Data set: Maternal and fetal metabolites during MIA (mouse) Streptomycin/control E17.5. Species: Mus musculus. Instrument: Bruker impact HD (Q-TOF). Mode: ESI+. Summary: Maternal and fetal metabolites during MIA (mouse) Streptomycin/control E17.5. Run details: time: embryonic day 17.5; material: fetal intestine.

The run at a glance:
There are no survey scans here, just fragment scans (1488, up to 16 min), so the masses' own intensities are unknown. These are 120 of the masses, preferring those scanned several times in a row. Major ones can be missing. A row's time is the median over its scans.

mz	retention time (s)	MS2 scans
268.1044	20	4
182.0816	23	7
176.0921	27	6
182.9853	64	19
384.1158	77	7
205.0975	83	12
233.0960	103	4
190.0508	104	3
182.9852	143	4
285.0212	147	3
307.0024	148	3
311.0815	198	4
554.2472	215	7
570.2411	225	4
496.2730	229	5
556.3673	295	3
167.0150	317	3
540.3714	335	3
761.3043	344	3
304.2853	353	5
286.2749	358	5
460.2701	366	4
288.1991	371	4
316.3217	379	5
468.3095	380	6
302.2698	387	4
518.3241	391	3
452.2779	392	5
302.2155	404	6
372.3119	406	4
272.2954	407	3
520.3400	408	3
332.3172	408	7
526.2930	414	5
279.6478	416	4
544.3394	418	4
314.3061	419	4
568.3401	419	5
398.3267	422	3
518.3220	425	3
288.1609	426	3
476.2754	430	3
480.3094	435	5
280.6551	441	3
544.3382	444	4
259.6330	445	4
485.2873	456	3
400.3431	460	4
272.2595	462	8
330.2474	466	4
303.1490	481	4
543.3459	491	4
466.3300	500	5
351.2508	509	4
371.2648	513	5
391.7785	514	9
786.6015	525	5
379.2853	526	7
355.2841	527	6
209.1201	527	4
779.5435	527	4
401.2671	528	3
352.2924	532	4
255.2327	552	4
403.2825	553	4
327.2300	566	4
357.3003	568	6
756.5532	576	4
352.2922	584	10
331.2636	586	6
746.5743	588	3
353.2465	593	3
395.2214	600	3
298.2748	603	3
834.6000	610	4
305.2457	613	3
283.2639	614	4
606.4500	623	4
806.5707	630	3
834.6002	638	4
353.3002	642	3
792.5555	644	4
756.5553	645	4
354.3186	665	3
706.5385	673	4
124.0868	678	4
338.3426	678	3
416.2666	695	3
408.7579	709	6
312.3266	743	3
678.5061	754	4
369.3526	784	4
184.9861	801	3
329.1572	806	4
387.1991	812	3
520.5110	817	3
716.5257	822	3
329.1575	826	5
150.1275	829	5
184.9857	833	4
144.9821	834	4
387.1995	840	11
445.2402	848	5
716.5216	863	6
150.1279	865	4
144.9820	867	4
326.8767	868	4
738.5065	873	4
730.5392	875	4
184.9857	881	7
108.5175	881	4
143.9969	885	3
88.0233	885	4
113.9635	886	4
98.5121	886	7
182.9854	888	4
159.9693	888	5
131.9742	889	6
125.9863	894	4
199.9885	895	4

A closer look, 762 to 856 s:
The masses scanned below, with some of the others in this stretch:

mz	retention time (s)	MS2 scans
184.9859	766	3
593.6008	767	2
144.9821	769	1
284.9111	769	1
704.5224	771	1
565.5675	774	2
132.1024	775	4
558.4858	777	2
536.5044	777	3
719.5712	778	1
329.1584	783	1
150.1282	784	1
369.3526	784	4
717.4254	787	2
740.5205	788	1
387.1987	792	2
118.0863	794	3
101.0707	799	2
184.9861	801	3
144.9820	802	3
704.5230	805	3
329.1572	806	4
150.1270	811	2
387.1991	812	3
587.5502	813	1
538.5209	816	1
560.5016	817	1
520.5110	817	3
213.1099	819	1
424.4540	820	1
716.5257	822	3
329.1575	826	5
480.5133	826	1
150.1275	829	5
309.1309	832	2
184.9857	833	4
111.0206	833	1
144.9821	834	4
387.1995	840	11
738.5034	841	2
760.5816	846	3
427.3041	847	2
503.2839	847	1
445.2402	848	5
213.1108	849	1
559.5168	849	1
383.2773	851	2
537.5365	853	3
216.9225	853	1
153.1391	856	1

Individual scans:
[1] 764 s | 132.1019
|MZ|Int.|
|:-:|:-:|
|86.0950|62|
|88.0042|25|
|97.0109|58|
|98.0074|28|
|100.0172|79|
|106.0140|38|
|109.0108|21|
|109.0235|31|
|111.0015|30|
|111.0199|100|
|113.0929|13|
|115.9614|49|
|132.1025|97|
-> The ion is C6H14NO2+. Some main peaks are unassigned, so the spectrum may be mixed.

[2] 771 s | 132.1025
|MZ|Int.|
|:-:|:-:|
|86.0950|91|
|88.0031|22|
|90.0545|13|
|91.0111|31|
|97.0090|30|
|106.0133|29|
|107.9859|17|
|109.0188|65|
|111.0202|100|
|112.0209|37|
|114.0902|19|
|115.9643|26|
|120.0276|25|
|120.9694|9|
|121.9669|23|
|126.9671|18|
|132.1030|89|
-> The ion is C6H14NO2+. Some main peaks are unassigned, so the spectrum may be mixed.

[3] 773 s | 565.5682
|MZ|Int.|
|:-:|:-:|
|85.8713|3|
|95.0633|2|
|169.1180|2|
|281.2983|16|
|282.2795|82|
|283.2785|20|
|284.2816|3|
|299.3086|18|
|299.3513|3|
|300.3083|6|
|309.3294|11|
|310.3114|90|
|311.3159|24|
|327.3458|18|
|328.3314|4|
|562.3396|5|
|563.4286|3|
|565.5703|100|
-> Candidate ion formulas, none certain: C36H73N2O2+ 0.15. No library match.

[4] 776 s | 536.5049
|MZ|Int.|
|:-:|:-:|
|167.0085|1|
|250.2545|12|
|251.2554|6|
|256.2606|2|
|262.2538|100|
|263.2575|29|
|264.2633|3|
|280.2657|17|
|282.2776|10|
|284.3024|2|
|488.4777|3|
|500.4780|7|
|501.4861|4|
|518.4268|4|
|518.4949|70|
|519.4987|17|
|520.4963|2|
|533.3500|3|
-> Mass differences fit H2O to 518.4949. Candidate ion formulas, none certain: C34H66NO3+ 0.91. If right, neutral C34H65NO3, [M+H]+. Assuming C34H66NO3+: peaks explained: 518.4949 C34H64NO2+, 262.2538 C18H32N+. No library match.

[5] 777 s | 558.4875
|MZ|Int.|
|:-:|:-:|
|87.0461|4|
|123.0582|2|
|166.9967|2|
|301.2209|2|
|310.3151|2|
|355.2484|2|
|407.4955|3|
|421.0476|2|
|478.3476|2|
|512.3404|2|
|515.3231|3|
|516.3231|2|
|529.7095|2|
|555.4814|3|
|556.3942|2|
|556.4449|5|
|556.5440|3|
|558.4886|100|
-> The ion is C34H65NNaO3+. Another ion of the same compound would help confirm this.

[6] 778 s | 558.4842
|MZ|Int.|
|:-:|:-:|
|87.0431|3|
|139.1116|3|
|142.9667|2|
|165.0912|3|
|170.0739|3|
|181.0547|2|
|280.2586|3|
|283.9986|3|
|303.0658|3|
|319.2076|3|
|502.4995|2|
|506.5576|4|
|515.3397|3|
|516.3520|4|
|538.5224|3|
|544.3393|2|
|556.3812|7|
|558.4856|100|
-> The ion is C34H65NNaO3+. Another ion of the same compound would help confirm this.

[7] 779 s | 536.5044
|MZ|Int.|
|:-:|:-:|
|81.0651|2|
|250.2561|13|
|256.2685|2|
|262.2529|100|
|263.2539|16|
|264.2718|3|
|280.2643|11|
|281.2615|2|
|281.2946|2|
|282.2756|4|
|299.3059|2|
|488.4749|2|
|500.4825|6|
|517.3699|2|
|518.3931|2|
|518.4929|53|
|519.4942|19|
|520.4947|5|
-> Mass differences fit H2O to 518.4929. Candidate ion formulas, none certain: C34H66NO3+ 0.95. If right, neutral C34H65NO3, [M+H]+. Assuming C34H66NO3+: fragments: 518.4929 C34H64NO2+, 500.4825 C34H62NO+, 280.2643 C18H34NO+, 262.2529 C18H32N+. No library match.

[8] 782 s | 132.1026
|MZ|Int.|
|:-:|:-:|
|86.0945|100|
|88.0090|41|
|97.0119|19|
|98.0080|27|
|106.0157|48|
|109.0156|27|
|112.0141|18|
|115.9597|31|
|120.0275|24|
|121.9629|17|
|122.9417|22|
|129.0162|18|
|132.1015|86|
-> Best ion formula, uncertain: C6H14NO2+. This spectrum alone may not be enough to confirm it. Some main peaks are unassigned, so the spectrum may be mixed.

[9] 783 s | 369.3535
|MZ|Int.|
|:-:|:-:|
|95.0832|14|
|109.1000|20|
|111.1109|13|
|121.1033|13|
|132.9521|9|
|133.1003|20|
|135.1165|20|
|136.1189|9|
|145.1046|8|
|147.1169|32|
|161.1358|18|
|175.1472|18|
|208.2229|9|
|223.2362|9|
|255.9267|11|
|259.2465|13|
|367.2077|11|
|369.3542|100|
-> Low-mass fragments fit 147.1169 C11H15+, 135.1165 C10H15+. Formula: undetermined. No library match.

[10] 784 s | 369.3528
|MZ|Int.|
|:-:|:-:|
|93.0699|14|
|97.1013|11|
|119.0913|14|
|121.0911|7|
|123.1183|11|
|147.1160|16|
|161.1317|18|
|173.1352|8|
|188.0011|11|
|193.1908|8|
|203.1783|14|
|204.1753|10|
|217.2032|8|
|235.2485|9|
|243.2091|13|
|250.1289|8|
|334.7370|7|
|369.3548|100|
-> Low-mass fragments fit 97.1013 C7H13+, 93.0699 C7H9+. Formula: undetermined. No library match.

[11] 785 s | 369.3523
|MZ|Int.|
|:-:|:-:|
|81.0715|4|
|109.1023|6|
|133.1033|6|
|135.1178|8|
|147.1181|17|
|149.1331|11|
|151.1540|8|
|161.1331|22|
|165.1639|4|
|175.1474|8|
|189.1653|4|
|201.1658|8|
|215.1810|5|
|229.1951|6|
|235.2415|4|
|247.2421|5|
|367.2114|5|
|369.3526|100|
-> [M+H-H2O]+ of C27H46O; a weak lead is Cholesterol, CC(C)CCCC(C)C1CCC2C3CC=C4CC(O)CCC4(C)C3CCC12C or something close to it.

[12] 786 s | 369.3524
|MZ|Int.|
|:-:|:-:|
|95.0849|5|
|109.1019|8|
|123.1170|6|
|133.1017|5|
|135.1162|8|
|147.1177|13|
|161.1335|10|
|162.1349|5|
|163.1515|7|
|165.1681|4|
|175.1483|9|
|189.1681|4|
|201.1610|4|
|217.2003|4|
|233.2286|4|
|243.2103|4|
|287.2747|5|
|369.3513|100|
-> The ion is C27H45+. A better scan would help confirm this.

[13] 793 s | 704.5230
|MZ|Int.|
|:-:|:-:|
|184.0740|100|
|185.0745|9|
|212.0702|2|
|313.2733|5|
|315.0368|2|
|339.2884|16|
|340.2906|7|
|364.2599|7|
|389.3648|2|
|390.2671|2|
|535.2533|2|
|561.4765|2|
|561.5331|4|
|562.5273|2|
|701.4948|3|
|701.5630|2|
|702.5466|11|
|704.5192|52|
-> [M+H]+ of PC 30:1, C38H74NO8P (rule-based lipid annotation).
Annotated peaks:
704.5192 = precursor
364.2599 = C18H39NO4P+
339.2884 = C21H39O3+
313.2733 = C19H37O3+
184.0740 = C5H15NO4P+

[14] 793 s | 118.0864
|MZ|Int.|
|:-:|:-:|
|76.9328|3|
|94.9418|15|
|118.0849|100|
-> Best ion formula, uncertain: C5H12NO2+.

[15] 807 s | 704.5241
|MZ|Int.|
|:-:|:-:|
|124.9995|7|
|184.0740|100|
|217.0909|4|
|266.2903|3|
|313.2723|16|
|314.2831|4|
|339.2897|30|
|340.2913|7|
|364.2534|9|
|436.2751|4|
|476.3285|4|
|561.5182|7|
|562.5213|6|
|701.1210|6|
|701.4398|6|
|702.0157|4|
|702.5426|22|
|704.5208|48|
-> Lipid: PC 30:1 (C38H74NO8P, [M+H]+). Sum composition; the individual chains are not resolved.
Annotated peaks:
704.5208 = precursor
562.5213 = C36H68NO3+
339.2897 = C21H39O3+
313.2723 = C19H37O3+
184.0740 = C5H15NO4P+
124.9995 = C2H6O4P+

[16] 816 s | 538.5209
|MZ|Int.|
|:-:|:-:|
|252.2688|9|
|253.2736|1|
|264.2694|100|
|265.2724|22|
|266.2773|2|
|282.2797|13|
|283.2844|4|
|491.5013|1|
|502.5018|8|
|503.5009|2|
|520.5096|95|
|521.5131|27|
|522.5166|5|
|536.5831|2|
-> Cer 18:1;O2/16:0, C34H67NO3, [M+H]+; ceramide by its class-specific fragments. Double-bond positions are not determined.
Annotated peaks:
520.5096 = C34H66NO2+
282.2797 = C18H36NO+
264.2694 = C18H34N+
252.2688 = C17H34N+

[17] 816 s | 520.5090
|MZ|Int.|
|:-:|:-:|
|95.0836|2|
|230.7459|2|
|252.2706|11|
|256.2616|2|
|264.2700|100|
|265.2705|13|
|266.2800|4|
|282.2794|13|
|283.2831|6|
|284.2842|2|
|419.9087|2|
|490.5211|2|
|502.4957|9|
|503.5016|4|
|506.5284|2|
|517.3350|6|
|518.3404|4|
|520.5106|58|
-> Comes out with scan 16, and together they fit one molecule, C34H67NO3, as [M+H]+ there and [M+H-H2O]+ here. The ion is then C34H66NO2+.

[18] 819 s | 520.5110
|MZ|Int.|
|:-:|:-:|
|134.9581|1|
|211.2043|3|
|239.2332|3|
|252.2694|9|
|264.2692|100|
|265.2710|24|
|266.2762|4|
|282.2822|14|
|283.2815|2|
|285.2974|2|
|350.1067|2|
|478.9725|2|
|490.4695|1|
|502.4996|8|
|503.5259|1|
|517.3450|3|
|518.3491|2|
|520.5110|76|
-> Comes out with scan 16, and together they fit one molecule, C34H67NO3, as [M+H]+ there and [M+H-H2O]+ here. That would make the ion C34H66NO2+.
Annotated peaks:
520.5110 = precursor
502.4996 = C34H64NO+
264.2692 = C18H34N+
252.2694 = C17H34N+

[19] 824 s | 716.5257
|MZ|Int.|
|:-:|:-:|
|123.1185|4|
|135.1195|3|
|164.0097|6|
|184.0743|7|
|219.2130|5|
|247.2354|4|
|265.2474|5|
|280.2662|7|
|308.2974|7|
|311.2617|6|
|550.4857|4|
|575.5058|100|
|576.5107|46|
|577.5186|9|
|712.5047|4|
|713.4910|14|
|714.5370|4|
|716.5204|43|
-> The ion is C39H75NO8P+.
Annotated peaks:
716.5204 = precursor
577.5186 = C37H69O4+
164.0097 = C4H7NO4P+

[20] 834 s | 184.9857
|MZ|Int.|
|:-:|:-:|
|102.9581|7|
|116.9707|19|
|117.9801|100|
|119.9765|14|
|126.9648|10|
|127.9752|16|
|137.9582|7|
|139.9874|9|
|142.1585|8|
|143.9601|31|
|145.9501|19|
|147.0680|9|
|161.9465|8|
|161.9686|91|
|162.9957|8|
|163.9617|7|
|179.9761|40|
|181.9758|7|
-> Likely inorganic or metal-containing ion.

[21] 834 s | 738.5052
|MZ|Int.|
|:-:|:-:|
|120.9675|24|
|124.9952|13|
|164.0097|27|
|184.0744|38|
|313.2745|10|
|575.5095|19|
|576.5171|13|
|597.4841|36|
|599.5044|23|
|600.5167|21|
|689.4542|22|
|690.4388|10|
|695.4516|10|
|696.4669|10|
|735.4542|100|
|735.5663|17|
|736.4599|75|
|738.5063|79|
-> Best ion formula, uncertain: C39H74NNaO8P+.

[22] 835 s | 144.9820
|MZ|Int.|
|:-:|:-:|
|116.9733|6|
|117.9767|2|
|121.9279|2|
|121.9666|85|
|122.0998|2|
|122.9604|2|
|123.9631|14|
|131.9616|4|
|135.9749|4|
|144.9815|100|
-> Likely inorganic or metal-containing ion.

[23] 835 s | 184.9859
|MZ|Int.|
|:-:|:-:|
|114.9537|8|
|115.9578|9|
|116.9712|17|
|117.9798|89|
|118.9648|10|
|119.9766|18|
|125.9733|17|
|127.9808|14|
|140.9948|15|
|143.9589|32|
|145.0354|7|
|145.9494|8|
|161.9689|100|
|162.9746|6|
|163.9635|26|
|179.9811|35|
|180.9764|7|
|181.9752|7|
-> Likely inorganic or metal-containing ion.

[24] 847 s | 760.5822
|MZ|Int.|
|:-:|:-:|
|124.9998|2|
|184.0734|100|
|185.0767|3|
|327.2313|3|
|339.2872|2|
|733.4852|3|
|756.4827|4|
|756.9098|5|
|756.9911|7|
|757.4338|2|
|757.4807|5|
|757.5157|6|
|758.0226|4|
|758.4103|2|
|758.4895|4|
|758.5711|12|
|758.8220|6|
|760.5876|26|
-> [M+H]+ of PC 34:1, C42H82NO8P (rule-based lipid annotation).
Annotated peaks:
760.5876 = precursor
184.0734 = C5H15NO4P+

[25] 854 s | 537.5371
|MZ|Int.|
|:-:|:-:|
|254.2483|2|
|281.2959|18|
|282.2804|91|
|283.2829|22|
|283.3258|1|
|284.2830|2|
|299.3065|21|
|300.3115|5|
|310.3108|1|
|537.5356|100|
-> The ion is C34H69N2O2+.

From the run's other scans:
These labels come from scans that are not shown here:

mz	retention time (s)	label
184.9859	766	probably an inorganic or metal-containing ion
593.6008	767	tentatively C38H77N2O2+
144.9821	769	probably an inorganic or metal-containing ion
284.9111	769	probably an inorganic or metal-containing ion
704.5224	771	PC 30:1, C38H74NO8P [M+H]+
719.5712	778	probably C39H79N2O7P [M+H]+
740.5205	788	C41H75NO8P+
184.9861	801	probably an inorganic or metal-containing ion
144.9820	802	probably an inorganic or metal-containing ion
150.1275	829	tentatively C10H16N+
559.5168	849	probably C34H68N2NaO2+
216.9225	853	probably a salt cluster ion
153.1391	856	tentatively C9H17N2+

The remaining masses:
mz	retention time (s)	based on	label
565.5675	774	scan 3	no label
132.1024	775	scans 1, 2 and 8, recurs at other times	probably C6H14NO2+ (the spectrum may be mixed) (perhaps background, or a peak's tail)
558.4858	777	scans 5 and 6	probably C34H65NNaO3+
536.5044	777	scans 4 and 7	no label
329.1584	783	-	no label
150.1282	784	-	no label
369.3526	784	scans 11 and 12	tentatively Cholesterol or an isomer, C27H46O [M+H-H2O]+
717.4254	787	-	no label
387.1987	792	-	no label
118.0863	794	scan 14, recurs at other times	tentatively C5H12NO2+ (perhaps background, or a peak's tail)
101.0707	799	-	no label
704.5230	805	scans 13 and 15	PC 30:1, C38H74NO8P [M+H]+
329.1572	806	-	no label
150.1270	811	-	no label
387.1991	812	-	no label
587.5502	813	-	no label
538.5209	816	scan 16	Cer 18:1;O2/16:0, C34H67NO3 [M+H]+
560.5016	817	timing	probably [M+Na]+ of the molecule that gives 538.5209 (Cer 18:1;O2/16:0)
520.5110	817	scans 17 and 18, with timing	probably [M+H-H2O]+ of the molecule that gives 538.5209 (Cer 18:1;O2/16:0)
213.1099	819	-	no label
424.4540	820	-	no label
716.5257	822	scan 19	C39H75NO8P+
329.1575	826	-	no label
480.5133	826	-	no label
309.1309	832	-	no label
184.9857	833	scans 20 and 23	probably an inorganic or metal-containing ion
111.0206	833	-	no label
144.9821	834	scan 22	probably an inorganic or metal-containing ion
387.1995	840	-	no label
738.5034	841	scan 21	tentatively C39H74NNaO8P+
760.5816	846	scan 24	PC 34:1, C42H82NO8P [M+H]+
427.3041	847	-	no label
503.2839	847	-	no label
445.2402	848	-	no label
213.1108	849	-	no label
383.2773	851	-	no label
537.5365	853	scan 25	probably C34H69N2O2+

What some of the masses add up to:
- At 816 s, 3 masses probably come from one molecule, Cer 18:1;O2/16:0 (C34H67NO3): 538.5209 [M+H]+, 560.5016 [M+Na]+ and 520.5110 [M+H-H2O]+.